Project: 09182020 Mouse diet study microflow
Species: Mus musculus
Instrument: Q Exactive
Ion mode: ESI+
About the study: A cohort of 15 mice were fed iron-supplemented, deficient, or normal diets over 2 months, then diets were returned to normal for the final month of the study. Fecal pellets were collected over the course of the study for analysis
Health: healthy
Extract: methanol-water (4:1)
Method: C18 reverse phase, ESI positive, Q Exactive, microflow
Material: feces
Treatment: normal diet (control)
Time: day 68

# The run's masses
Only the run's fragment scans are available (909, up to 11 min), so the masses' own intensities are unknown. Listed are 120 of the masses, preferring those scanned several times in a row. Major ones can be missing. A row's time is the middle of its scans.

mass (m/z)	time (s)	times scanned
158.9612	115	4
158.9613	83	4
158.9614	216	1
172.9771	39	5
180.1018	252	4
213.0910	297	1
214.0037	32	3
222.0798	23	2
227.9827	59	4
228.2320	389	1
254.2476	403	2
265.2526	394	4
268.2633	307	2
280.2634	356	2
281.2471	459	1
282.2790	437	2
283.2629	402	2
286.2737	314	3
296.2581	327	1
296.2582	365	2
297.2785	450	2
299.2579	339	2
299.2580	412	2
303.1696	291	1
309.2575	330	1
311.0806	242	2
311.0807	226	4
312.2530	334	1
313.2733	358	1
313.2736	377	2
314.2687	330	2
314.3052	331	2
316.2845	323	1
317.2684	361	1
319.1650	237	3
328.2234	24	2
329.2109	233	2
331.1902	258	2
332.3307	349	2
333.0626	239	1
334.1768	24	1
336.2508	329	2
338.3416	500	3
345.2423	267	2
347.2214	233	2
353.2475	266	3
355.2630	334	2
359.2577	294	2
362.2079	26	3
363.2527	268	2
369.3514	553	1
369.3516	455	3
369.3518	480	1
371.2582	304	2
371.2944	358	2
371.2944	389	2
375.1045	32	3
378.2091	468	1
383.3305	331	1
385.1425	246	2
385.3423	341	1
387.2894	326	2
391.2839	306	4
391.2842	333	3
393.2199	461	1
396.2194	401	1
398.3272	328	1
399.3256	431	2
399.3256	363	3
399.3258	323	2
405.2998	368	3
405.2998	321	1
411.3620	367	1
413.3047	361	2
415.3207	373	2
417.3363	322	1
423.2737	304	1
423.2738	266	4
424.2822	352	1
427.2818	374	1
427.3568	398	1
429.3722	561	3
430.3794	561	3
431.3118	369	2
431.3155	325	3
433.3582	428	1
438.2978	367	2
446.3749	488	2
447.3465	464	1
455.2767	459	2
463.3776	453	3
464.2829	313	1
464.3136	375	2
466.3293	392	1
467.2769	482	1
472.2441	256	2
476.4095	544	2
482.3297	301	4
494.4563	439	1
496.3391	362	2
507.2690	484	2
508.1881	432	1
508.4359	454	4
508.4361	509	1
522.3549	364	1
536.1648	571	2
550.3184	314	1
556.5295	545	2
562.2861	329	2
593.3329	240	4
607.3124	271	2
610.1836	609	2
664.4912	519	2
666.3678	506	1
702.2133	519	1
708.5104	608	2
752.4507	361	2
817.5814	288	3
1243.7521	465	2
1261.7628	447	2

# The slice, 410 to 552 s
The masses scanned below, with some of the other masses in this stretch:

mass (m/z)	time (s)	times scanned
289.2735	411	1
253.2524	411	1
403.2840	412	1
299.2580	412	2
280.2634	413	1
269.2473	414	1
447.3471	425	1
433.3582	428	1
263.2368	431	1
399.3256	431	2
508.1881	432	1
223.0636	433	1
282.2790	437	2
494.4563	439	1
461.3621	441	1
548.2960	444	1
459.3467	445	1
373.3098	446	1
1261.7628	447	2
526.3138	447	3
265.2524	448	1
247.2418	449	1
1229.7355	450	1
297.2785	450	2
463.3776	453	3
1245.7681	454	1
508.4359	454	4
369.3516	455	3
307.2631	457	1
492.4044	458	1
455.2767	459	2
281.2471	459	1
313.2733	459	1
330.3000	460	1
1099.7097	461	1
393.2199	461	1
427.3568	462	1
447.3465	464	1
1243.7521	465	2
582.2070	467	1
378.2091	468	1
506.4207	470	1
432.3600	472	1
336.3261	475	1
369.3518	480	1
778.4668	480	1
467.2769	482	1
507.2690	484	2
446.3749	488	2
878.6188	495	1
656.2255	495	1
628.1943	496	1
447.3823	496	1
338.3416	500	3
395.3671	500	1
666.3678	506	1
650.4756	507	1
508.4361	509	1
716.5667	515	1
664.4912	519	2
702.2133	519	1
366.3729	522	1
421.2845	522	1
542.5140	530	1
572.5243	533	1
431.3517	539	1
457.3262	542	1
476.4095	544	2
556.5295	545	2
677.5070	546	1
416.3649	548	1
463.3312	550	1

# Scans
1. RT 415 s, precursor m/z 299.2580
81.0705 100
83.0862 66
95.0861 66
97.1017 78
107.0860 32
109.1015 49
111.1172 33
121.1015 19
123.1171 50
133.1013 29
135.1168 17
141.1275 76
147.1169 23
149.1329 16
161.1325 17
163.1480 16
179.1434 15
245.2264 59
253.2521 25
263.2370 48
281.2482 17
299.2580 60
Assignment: Composition C18H35O3+; not identified further. Confidence 1.00.
Assigned peaks:
- m/z 299.2580 precursor
- m/z 281.2482 C18H33O2+ loss of H2O
- m/z 263.2370 C18H31O+ loss of 2 H2O
- m/z 253.2521 C17H33O+ loss of CH2O2
- m/z 245.2264 C18H29+ loss of 3 H2O
- m/z 163.1480 C12H19+
- m/z 161.1325 C12H17+
- m/z 149.1329 C11H17+
- m/z 147.1169 C11H15+
- m/z 141.1275 C9H17O+
- m/z 135.1168 C10H15+
- m/z 133.1013 C10H13+
- m/z 123.1171 C9H15+
- m/z 111.1172 C8H15+
- m/z 109.1015 C8H13+
- m/z 107.0860 C8H11+
- m/z 97.1017 C7H13+
- m/z 95.0861 C7H11+
- m/z 83.0862 C6H11+
- m/z 81.0705 C6H9+

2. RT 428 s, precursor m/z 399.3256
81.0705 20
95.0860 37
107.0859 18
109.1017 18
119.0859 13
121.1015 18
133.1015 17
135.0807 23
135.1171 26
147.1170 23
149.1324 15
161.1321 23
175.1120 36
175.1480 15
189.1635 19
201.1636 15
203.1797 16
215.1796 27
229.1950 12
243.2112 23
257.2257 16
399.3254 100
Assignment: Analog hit: ChenoDeoxyCholic acid | CC(CCC(=O)O)C1CCC2C3C(O)CC4CC(O)CCC4(C)C3CCC12C | [M+H-2H2O]+ | delta +42.0470 | +C3H6. Ion formula C27H43O2+. The formula is firmer than the structure.
Assigned peaks:
- m/z 399.3254 precursor
- m/z 243.2112 C18H27+
- m/z 229.1950 C17H25+
- m/z 215.1796 C16H23+
- m/z 203.1797 C15H23+
- m/z 201.1636 C15H21+
- m/z 189.1635 C14H21+
- m/z 175.1480 C13H19+
- m/z 161.1321 C12H17+
- m/z 149.1324 C11H17+
- m/z 147.1170 C11H15+
- m/z 135.1171 C10H15+
- m/z 133.1015 C10H13+
- m/z 119.0859 C9H11+
- m/z 109.1017 C8H13+
- m/z 107.0859 C8H11+
- m/z 95.0860 C7H11+
- m/z 81.0705 C6H9+

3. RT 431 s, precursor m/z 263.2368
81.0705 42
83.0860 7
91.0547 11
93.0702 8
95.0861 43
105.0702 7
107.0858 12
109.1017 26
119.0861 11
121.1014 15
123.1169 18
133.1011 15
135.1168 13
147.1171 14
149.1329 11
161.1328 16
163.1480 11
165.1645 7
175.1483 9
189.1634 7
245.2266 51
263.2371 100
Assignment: Composition C18H31O+; not identified further. Possibly formed in the source. Confidence 1.00.
Assigned peaks:
- m/z 263.2371 precursor
- m/z 245.2266 C18H29+ loss of H2O
- m/z 189.1634 C14H21+ loss of C4H10O
- m/z 175.1483 C13H19+ loss of C5H12O
- m/z 165.1645 C12H21+ loss of C6H10O
- m/z 163.1480 C12H19+
- m/z 161.1328 C12H17+
- m/z 149.1329 C11H17+
- m/z 147.1171 C11H15+
- m/z 135.1168 C10H15+
- m/z 133.1011 C10H13+
- m/z 123.1169 C9H15+
- m/z 119.0861 C9H11+
- m/z 109.1017 C8H13+
- m/z 107.0858 C8H11+
- m/z 105.0702 C8H9+
- m/z 95.0861 C7H11+
- m/z 93.0702 C7H9+
- m/z 91.0547 C7H7+
- m/z 83.0860 C6H11+
- m/z 81.0705 C6H9+

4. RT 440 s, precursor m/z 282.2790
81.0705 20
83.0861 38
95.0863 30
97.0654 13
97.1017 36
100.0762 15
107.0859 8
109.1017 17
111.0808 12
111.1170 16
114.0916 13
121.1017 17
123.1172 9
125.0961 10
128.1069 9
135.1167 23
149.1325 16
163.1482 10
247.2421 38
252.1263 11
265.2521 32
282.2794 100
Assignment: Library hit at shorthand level: FA 18:1 amide | C18H35NO | [M+H]+. The chain is known only by its carbons and double bonds.
Assigned peaks:
- m/z 282.2794 precursor
- m/z 265.2521 C18H33O+ loss of NH3
- m/z 247.2421 C18H31+ loss of H2O + NH3
- m/z 149.1325 C11H17+
- m/z 135.1167 C10H15+
- m/z 128.1069 C7H14NO+
- m/z 125.0961 C8H13O+
- m/z 123.1172 C9H15+
- m/z 114.0916 C6H12NO+
- m/z 111.1170 C8H15+
- m/z 111.0808 C7H11O+
- m/z 109.1017 C8H13+
- m/z 107.0859 C8H11+
- m/z 100.0762 C5H10NO+
- m/z 97.1017 C7H13+
- m/z 97.0654 C6H9O+
- m/z 95.0863 C7H11+
- m/z 83.0861 C6H11+
- m/z 81.0705 C6H9+

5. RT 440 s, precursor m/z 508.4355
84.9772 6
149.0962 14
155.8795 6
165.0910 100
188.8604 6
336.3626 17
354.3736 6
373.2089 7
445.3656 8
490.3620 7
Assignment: Composition C31H58NO4+; not identified further. Confidence 0.93. Likely class: Prenol lipids.
Assigned peaks:
- m/z 354.3736 C23H48NO+
- m/z 336.3626 C23H46N+
- m/z 165.0910 C10H13O2+
- m/z 149.0962 C10H13O+

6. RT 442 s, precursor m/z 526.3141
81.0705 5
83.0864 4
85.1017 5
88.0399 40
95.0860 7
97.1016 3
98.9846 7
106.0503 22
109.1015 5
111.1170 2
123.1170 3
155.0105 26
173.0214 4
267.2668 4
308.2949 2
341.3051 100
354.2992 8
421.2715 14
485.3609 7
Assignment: Level 3: C24H48NO9P | [M+H]+ | LPS 18:0 or isomer. Branching and the place of the chain on the backbone are not determined. Class: lysophosphatidylserine.
Assigned peaks:
- m/z 421.2715 C21H42O6P+
- m/z 341.3051 C21H41O3+
- m/z 173.0214 C3H10O6P+
- m/z 155.0105 C3H8O5P+
- m/z 123.1170 C9H15+
- m/z 111.1170 C8H15+
- m/z 109.1015 C8H13+
- m/z 106.0503 C3H8NO3+
- m/z 98.9846 H4O4P+
- m/z 97.1016 C7H13+
- m/z 95.0860 C7H11+

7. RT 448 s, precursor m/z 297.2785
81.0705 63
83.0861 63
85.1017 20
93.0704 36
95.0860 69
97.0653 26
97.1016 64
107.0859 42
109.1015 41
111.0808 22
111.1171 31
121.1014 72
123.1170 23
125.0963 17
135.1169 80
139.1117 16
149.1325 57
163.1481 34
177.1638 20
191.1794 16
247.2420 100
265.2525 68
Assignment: Likely formula C19H36O2 ([M+H]+, ion C19H37O2+). Confidence 0.84. Likely class: Fatty Acyls.
Assigned peaks:
- m/z 265.2525 C18H33O+ loss of CH4O
- m/z 247.2420 C18H31+
- m/z 163.1481 C12H19+
- m/z 149.1325 C11H17+
- m/z 139.1117 C9H15O+
- m/z 135.1169 C10H15+
- m/z 125.0963 C8H13O+
- m/z 123.1170 C9H15+
- m/z 111.1171 C8H15+
- m/z 111.0808 C7H11O+
- m/z 109.1015 C8H13+
- m/z 107.0859 C8H11+
- m/z 97.1016 C7H13+
- m/z 97.0653 C6H9O+
- m/z 95.0860 C7H11+
- m/z 93.0704 C7H9+
- m/z 85.1017 C6H13+
- m/z 83.0861 C6H11+
- m/z 81.0705 C6H9+

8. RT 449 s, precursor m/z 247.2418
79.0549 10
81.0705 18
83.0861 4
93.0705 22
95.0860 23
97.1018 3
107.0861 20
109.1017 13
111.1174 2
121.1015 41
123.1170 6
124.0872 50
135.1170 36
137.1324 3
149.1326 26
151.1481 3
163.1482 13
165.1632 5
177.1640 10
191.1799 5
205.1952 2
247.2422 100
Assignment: Composition C18H31+; not identified further. Confidence 1.00.
Assigned peaks:
- m/z 247.2422 precursor
- m/z 205.1952 C15H25+ loss of C3H6
- m/z 191.1799 C14H23+ loss of C4H8
- m/z 177.1640 C13H21+ loss of C5H10
- m/z 165.1632 C12H21+ loss of C6H10
- m/z 163.1482 C12H19+ loss of C6H12
- m/z 151.1481 C11H19+ loss of C7H12
- m/z 149.1326 C11H17+ loss of C7H14
- m/z 137.1324 C10H17+
- m/z 135.1170 C10H15+
- m/z 123.1170 C9H15+
- m/z 109.1017 C8H13+
- m/z 107.0861 C8H11+
- m/z 97.1018 C7H13+
- m/z 95.0860 C7H11+
- m/z 93.0705 C7H9+
- m/z 83.0861 C6H11+
- m/z 81.0705 C6H9+
- m/z 79.0549 C6H7+

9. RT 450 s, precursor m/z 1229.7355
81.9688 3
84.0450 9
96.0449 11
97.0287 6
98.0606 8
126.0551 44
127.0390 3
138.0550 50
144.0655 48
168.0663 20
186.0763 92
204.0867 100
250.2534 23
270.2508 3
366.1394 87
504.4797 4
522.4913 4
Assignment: Tentative composition C59H109N2O24+. Confidence 0.59.
Assigned peaks:
- m/z 504.4797 C33H62NO2+
- m/z 366.1394 C14H24NO10+
- m/z 250.2534 C17H32N+
- m/z 204.0867 C8H14NO5+
- m/z 186.0763 C8H12NO4+
- m/z 168.0663 C8H10NO3+
- m/z 144.0655 C6H10NO3+
- m/z 138.0550 C7H8NO2+
- m/z 126.0551 C6H8NO2+
- m/z 98.0606 C5H8NO+
- m/z 97.0287 C5H5O2+
- m/z 96.0449 C5H6NO+
- m/z 84.0450 C4H6NO+

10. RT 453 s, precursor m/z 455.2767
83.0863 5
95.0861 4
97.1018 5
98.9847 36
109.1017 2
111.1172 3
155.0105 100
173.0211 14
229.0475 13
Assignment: A weak lead: LPG O-15:1, C21H43O8P, [M+H]+. Confidence 0.50.
Assigned peaks:
- m/z 229.0475 C6H14O7P+
- m/z 173.0211 C3H10O6P+
- m/z 155.0105 C3H8O5P+
- m/z 98.9847 H4O4P+
- m/z 97.1018 C7H13+
- m/z 95.0861 C7H11+
- m/z 83.0863 C6H11+

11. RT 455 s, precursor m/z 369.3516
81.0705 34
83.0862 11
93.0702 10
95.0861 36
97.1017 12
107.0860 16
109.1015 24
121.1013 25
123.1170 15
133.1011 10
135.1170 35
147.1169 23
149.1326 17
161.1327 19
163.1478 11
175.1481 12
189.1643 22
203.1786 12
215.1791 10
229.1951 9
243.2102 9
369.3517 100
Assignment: Composition C27H45+; not identified further. Confidence 0.95. Likely class: Steroids and steroid derivatives. A better scan would help confirm this.
Assigned peaks:
- m/z 369.3517 precursor
- m/z 243.2102 C18H27+
- m/z 229.1951 C17H25+
- m/z 215.1791 C16H23+
- m/z 189.1643 C14H21+
- m/z 175.1481 C13H19+
- m/z 163.1478 C12H19+
- m/z 161.1327 C12H17+
- m/z 149.1326 C11H17+
- m/z 147.1169 C11H15+
- m/z 135.1170 C10H15+
- m/z 133.1011 C10H13+
- m/z 123.1170 C9H15+
- m/z 109.1015 C8H13+
- m/z 107.0860 C8H11+
- m/z 97.1017 C7H13+
- m/z 95.0861 C7H11+
- m/z 93.0702 C7H9+
- m/z 83.0862 C6H11+
- m/z 81.0705 C6H9+

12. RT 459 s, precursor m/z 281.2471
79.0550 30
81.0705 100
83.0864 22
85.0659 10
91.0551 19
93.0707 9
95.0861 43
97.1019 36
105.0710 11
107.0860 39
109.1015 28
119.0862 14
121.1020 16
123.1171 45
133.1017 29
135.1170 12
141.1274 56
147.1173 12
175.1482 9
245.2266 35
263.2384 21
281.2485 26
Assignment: Composition C18H33O2+; not identified further. Confidence 1.00. Likely class: Fatty Acyls.
Assigned peaks:
- m/z 281.2485 precursor
- m/z 245.2266 C18H29+ loss of 2 H2O
- m/z 147.1173 C11H15+
- m/z 141.1274 C9H17O+
- m/z 135.1170 C10H15+
- m/z 133.1017 C10H13+
- m/z 123.1171 C9H15+
- m/z 119.0862 C9H11+
- m/z 109.1015 C8H13+
- m/z 107.0860 C8H11+
- m/z 105.0710 C8H9+
- m/z 97.1019 C7H13+
- m/z 95.0861 C7H11+
- m/z 93.0707 C7H9+
- m/z 91.0551 C7H7+
- m/z 83.0864 C6H11+
- m/z 81.0705 C6H9+
- m/z 79.0550 C6H7+

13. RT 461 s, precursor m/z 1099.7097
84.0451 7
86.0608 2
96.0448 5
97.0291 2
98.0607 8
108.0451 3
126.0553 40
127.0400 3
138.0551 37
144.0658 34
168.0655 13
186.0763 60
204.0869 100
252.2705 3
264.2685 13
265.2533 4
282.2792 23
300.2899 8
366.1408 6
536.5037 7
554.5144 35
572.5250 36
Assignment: Tentative composition C54H103N2O20+. Confidence 0.80.
Assigned peaks:
- m/z 366.1408 C14H24NO10+
- m/z 300.2899 C18H38NO2+
- m/z 282.2792 C18H36NO+
- m/z 265.2533 C18H33O+
- m/z 264.2685 C18H34N+
- m/z 204.0869 C8H14NO5+
- m/z 186.0763 C8H12NO4+
- m/z 168.0655 C8H10NO3+
- m/z 144.0658 C6H10NO3+
- m/z 138.0551 C7H8NO2+
- m/z 126.0553 C6H8NO2+
- m/z 98.0607 C5H8NO+
- m/z 96.0448 C5H6NO+
- m/z 84.0451 C4H6NO+

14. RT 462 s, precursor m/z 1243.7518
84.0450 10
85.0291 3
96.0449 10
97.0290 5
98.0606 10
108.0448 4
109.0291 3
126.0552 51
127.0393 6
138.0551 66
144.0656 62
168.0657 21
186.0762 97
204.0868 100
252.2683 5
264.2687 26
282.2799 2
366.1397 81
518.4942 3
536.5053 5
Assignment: [M+H]+ of C60H110N2O24; a weak lead is iGb4Cer t18:0/16:1, CCCCCCC=CCCCCCCCC(=O)NC(COC1OC(CO)C(OC2OC(CO)C(O)C(OC3OC(CO)C(O)C(OC4OC(CO)C(O)C(O)C4NC(C)=O)C3O)C2O)C(O)C1O)C(O)C(O)CCCCCCCCCCCCCC or something close to it. Confidence 0.52.
Assigned peaks:
- m/z 366.1397 C14H24NO10+
- m/z 264.2687 C18H34N+
- m/z 252.2683 C17H34N+
- m/z 204.0868 C8H14NO5+
- m/z 186.0762 C8H12NO4+
- m/z 168.0657 C8H10NO3+
- m/z 144.0656 C6H10NO3+
- m/z 138.0551 C7H8NO2+
- m/z 127.0393 C6H7O3+
- m/z 126.0552 C6H8NO2+
- m/z 108.0448 C6H6NO+
- m/z 98.0606 C5H8NO+
- m/z 97.0290 C5H5O2+
- m/z 96.0449 C5H6NO+
- m/z 84.0450 C4H6NO+

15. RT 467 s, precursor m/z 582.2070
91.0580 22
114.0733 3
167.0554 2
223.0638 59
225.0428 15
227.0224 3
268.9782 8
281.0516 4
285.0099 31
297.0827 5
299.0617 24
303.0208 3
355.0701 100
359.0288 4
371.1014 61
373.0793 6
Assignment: Likely siloxane background ion. Confidence 0.95.

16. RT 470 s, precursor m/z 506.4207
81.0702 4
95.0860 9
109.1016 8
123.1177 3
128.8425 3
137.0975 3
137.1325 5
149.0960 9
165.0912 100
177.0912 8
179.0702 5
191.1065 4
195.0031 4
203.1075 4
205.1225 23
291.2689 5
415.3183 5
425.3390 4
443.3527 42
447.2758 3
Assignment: Tentative composition C31H56NO4+. Confidence 0.62.
Assigned peaks:
- m/z 443.3527 C29H47O3+
- m/z 291.2689 C20H35O+
- m/z 205.1225 C13H17O2+
- m/z 191.1065 C12H15O2+
- m/z 179.0702 C10H11O3+
- m/z 177.0912 C11H13O2+
- m/z 165.0912 C10H13O2+
- m/z 149.0960 C10H13O+
- m/z 137.1325 C10H17+
- m/z 109.1016 C8H13+
- m/z 95.0860 C7H11+
- m/z 81.0702 C6H9+
Ranked candidates for C31H52O4 [M+NH4]+:
- CCOC(=O)C(C)CCCC(C)CCCC(C)CCCC1(C)CCc2c(C)c(O)c(C)c(C)c2O1 (in silico), p=0.16
- none of these, p=0.84

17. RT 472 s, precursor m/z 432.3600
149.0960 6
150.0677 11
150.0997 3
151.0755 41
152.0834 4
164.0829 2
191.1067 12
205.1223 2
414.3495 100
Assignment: Losses from the precursor: H2O to 414.3495. Fragments with one fitting formula: 149.0960 C10H13O+. Formula candidates: C24H51NO3P+, score 0.19. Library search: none.

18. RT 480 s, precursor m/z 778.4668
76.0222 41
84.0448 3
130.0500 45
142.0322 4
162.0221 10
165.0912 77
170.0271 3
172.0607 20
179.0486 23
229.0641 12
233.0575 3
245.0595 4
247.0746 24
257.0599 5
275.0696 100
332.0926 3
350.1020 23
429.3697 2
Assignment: Tentative composition C41H68N3O9S+. Confidence 0.59.
Assigned peaks:
- m/z 275.0696 C10H15N2O5S+
- m/z 247.0746 C9H15N2O4S+
- m/z 229.0641 C9H13N2O3S+
- m/z 172.0607 C7H10NO4+
- m/z 165.0912 C10H13O2+
- m/z 162.0221 C5H8NO3S+
- m/z 142.0322 C6H8NOS+
- m/z 130.0500 C5H8NO3+
- m/z 76.0222 C2H6NS+

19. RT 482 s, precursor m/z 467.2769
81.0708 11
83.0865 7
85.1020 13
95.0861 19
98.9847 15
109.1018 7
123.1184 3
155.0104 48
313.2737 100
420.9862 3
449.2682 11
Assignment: Tentative composition C22H44O8P+. Confidence 0.68.
Assigned peaks:
- m/z 449.2682 C22H42O7P+ loss of H2O
- m/z 313.2737 C19H37O3+
- m/z 155.0104 C3H8O5P+
- m/z 109.1018 C8H13+
- m/z 98.9847 H4O4P+
- m/z 95.0861 C7H11+
- m/z 85.1020 C6H13+
- m/z 83.0865 C6H11+
- m/z 81.0708 C6H9+

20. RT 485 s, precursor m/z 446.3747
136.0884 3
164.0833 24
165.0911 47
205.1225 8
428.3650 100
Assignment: Losses from the precursor: H2O to 428.3650. Formula candidates: C27H48N3O2+, score 0.77. Top candidate: [M+H]+ of C27H47N3O2. Under C27H48N3O2+: assigned ions: 428.3650 C27H46N3O+, 205.1225 C13H17O2+, 165.0911 C10H13O2+. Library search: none.

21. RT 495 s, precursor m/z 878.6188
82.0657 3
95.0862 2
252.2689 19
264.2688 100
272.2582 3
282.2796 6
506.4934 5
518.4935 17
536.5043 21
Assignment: A weak lead: Hex2Cer 34:1;O3, C46H87NO14, [M+H]+. Confidence 0.74.
Assigned peaks:
- m/z 536.5043 C34H66NO3+
- m/z 518.4935 C34H64NO2+
- m/z 506.4934 C33H64NO2+
- m/z 282.2796 C18H36NO+
- m/z 264.2688 C18H34N+
- m/z 252.2689 C17H34N+

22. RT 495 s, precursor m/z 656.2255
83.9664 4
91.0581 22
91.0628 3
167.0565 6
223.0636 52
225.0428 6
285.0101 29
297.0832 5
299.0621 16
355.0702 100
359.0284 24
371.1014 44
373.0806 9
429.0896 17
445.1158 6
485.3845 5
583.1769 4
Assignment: Likely siloxane background ion. Confidence 0.95.

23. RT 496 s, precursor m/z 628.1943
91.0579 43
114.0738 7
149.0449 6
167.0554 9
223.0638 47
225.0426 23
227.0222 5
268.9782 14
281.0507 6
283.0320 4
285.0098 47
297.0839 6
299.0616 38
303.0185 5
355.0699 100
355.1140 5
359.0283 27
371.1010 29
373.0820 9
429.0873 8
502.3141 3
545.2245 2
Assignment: Likely siloxane background ion. Confidence 0.95.

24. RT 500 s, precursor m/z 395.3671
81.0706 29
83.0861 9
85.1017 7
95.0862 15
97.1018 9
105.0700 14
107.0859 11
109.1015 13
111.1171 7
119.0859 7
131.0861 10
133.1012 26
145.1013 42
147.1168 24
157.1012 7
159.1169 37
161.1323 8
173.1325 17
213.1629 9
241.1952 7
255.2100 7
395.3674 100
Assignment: Tentative composition C29H47+. Confidence 0.88. Likely class: Steroids and steroid derivatives.
Assigned peaks:
- m/z 395.3674 precursor
- m/z 241.1952 C18H25+
- m/z 173.1325 C13H17+
- m/z 161.1323 C12H17+
- m/z 159.1169 C12H15+
- m/z 157.1012 C12H13+
- m/z 147.1168 C11H15+
- m/z 145.1013 C11H13+
- m/z 133.1012 C10H13+
- m/z 131.0861 C10H11+
- m/z 119.0859 C9H11+
- m/z 111.1171 C8H15+
- m/z 109.1015 C8H13+
- m/z 107.0859 C8H11+
- m/z 105.0700 C8H9+
- m/z 97.1018 C7H13+
- m/z 95.0862 C7H11+
- m/z 85.1017 C6H13+
- m/z 83.0861 C6H11+
- m/z 81.0706 C6H9+
Ranked candidates:
- Ikshusterol, CCC(CCC(C)C1CCC2C3C(O)C=C4CC(O)CCC4(C)C3CCC12C)C(C)C as [M+H-2H2O]+, p=0.19
- Stigmast-4-ene-3,6-diol, CCC(CCC(C)C1CCC2C3CC(O)C4=CC(O)CCC4(C)C3CCC12C)C(C)C as [M+H-2H2O]+, p=0.04
- CCC(CCC(C)C1CCC2C3C=CC4=CC=CCC4(C)C3CCC12C)C(C)C as [M+H]+, p=0.04
- none of these, p=0.73

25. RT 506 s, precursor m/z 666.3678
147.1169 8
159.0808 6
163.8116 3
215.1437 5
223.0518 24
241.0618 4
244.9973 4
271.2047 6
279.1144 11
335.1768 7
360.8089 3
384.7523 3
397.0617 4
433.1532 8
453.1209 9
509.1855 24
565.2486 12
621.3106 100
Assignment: Losses from the precursor: C2H7N to 621.3106. Fragments with one fitting formula: 147.1169 C11H15+. No confident formula. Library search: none.

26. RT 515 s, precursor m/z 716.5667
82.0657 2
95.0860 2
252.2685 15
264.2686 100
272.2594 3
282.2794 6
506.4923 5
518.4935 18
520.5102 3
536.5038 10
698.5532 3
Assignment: Likely the lipid HexCer 34:1;O3 (C40H77NO9, [M+H]+). Confidence 0.72.
Assigned peaks:
- m/z 536.5038 C34H66NO3+
- m/z 518.4935 C34H64NO2+
- m/z 506.4923 C33H64NO2+
- m/z 282.2794 C18H36NO+
- m/z 264.2686 C18H34N+
- m/z 252.2685 C17H34N+

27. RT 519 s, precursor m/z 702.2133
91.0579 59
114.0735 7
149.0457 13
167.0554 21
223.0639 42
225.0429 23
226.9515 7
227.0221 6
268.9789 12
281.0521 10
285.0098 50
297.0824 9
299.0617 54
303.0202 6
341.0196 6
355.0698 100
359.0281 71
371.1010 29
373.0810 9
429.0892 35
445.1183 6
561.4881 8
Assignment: Likely siloxane background ion. Confidence 0.95.

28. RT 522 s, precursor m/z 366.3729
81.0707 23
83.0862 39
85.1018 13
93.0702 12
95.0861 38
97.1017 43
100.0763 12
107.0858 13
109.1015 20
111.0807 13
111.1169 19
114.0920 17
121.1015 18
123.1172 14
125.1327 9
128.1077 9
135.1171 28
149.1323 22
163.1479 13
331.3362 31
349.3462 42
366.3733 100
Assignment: Likely formula C24H47NO ([M+H]+, ion C24H48NO+). Confidence 0.93. Likely class: Fatty Acyls.
Assigned peaks:
- m/z 366.3733 precursor
- m/z 349.3462 C24H45O+ loss of NH3
- m/z 331.3362 C24H43+ loss of H2O + NH3
- m/z 163.1479 C12H19+
- m/z 149.1323 C11H17+
- m/z 135.1171 C10H15+
- m/z 128.1077 C7H14NO+
- m/z 125.1327 C9H17+
- m/z 123.1172 C9H15+
- m/z 114.0920 C6H12NO+
- m/z 111.1169 C8H15+
- m/z 111.0807 C7H11O+
- m/z 109.1015 C8H13+
- m/z 107.0858 C8H11+
- m/z 100.0763 C5H10NO+
- m/z 97.1017 C7H13+
- m/z 95.0861 C7H11+
- m/z 93.0702 C7H9+
- m/z 85.1018 C6H13+
- m/z 83.0862 C6H11+
- m/z 81.0707 C6H9+

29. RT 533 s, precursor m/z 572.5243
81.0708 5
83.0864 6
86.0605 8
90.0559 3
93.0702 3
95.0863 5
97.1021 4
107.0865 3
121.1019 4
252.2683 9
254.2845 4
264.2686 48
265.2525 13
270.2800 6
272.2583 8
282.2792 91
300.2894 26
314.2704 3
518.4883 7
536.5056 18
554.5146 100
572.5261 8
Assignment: A weak lead: Cer 34:0;O4, C34H69NO5, [M+H]+. Confidence 0.57.
Assigned peaks:
- m/z 572.5261 precursor
- m/z 554.5146 C34H68NO4+ loss of H2O
- m/z 536.5056 C34H66NO3+ loss of 2 H2O
- m/z 300.2894 C18H38NO2+
- m/z 282.2792 C18H36NO+
- m/z 272.2583 C16H34NO2+
- m/z 270.2800 C17H36NO+
- m/z 265.2525 C18H33O+
- m/z 264.2686 C18H34N+
- m/z 254.2845 C17H36N+
- m/z 252.2683 C17H34N+
- m/z 95.0863 C7H11+
- m/z 86.0605 C4H8NO+
- m/z 83.0864 C6H11+
- m/z 81.0708 C6H9+

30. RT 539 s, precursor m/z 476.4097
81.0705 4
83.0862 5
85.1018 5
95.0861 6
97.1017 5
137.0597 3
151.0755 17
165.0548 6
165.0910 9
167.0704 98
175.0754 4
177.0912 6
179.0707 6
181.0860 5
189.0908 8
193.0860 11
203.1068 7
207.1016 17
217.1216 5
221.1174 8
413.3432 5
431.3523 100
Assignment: Tentative composition C30H54NO3+. The call may need more than this one scan. Confidence 0.77.
Assigned peaks:
- m/z 431.3523 C28H47O3+ loss of C2H7N
- m/z 413.3432 C28H45O2+
- m/z 221.1174 C13H17O3+
- m/z 207.1016 C12H15O3+
- m/z 203.1068 C13H15O2+
- m/z 193.0860 C11H13O3+
- m/z 189.0908 C12H13O2+
- m/z 181.0860 C10H13O3+
- m/z 179.0707 C10H11O3+
- m/z 177.0912 C11H13O2+
- m/z 167.0704 C9H11O3+
- m/z 165.0910 C10H13O2+
- m/z 165.0548 C9H9O3+
- m/z 151.0755 C9H11O2+
- m/z 97.1017 C7H13+
- m/z 95.0861 C7H11+
- m/z 85.1018 C6H13+
- m/z 83.0862 C6H11+
- m/z 81.0705 C6H9+

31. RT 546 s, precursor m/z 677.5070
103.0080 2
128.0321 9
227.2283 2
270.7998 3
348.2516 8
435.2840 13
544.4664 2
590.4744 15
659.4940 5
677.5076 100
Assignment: Likely formula C37H70N2O7 ([M+Na]+, ion C37H70N2NaO7+).

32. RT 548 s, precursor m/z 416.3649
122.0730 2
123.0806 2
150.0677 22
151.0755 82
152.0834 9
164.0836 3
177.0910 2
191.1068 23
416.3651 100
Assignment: Formula candidates: C24H51NO2P+, score 0.18. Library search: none.

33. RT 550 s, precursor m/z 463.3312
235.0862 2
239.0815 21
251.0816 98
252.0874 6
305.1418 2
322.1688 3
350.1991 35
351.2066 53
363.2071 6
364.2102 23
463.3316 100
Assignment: [M+H]+ of C30H42N2O2; a weak lead is 1,4-bis(octylamino)anthracene-9,10-dione, CCCCCCCCNc1ccc(NCCCCCCCC)c2c1C(=O)c1ccccc1C2=O or something close to it. Confidence 0.53. Likely class: Anthracenes.
Assigned peaks:
- m/z 463.3316 precursor
- m/z 363.2071 C23H27N2O2+
- m/z 351.2066 C22H27N2O2+
- m/z 350.1991 C22H26N2O2+•
- m/z 251.0816 C15H11N2O2+
- m/z 239.0815 C14H11N2O2+
Ranked candidates for C30H42N2O2 [M+H]+:
- 1,4-bis(octylamino)anthracene-9,10-dione, CCCCCCCCNc1ccc(NCCCCCCCC)c2c1C(=O)c1ccccc1C2=O, p=0.26
- 1,4-bis(2-ethylhexylamino)anthracene-9,10-dione, CCCCC(CC)CNc1ccc(NCC(CC)CCCC)c2c1C(=O)c1ccccc1C2=O, p=0.26
- none of these, p=0.48

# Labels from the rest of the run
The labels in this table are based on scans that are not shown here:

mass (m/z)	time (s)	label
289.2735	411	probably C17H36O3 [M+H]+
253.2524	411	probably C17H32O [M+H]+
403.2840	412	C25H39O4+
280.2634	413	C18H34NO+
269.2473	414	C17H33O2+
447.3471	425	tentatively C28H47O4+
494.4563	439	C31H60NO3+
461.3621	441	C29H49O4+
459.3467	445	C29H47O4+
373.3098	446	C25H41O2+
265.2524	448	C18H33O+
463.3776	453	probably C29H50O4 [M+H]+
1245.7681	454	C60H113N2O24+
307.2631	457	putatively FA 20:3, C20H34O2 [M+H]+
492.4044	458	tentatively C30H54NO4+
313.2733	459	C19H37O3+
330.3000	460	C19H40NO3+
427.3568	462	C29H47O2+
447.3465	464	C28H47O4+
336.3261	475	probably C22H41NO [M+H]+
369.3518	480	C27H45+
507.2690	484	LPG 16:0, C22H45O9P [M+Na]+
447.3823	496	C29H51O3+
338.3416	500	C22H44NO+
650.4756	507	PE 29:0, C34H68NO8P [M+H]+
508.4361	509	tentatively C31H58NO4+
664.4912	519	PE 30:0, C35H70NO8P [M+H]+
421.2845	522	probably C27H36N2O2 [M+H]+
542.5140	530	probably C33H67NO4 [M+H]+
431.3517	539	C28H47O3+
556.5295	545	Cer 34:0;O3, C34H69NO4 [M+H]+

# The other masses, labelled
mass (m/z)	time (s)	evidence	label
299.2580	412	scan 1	C18H35O3+
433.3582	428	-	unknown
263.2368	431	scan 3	C18H31O+
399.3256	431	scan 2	C27H43O2+
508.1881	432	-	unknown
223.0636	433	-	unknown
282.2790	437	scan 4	putatively FA 18:1 amide, C18H35NO [M+H]+, usually a lab contaminant
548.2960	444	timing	probably [M+Na]+ of the molecule that gives 526.3138 (tentatively LPS 18:0 or an isomer)
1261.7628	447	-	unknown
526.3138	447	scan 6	tentatively LPS 18:0 or an isomer, C24H48NO9P [M+H]+
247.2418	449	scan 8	C18H31+
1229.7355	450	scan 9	tentatively C59H109N2O24+
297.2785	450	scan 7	probably C19H36O2 [M+H]+
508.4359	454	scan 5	C31H58NO4+
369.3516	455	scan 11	probably C27H45+
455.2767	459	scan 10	tentatively LPG O-15:1, C21H43O8P [M+H]+
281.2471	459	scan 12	C18H33O2+
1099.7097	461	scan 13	tentatively C54H103N2O20+
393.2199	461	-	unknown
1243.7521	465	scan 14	tentatively iGb4Cer t18:0/16:1 or an isomer, C60H110N2O24 [M+H]+
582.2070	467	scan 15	probably a siloxane background ion
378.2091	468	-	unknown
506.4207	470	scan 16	tentatively C31H56NO4+
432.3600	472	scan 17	unknown
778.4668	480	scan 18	tentatively C41H68N3O9S+
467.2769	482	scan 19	tentatively C22H44O8P+
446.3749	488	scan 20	unknown
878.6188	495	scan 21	tentatively Hex2Cer 34:1;O3, C46H87NO14 [M+H]+
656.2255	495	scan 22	probably a siloxane background ion
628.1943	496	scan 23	probably a siloxane background ion
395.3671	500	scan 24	tentatively C29H47+
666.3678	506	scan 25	unknown
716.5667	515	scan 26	likely HexCer 34:1;O3, C40H77NO9 [M+H]+
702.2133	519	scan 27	probably a siloxane background ion
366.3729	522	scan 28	probably C24H47NO [M+H]+
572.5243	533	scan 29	tentatively Cer 34:0;O4, C34H69NO5 [M+H]+
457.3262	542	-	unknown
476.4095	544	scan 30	tentatively C30H54NO3+
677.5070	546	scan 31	probably C37H70N2O7 [M+Na]+
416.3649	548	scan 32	unknown
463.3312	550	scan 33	tentatively 1,4-bis(octylamino)anthracene-9,10-dione or an isomer, C30H42N2O2 [M+H]+, usually a lab contaminant

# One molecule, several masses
- At 447 s, 2 masses probably come from one molecule, tentatively LPS 18:0 or an isomer (C24H48NO9P): 526.3138 [M+H]+ and 548.2960 [M+Na]+.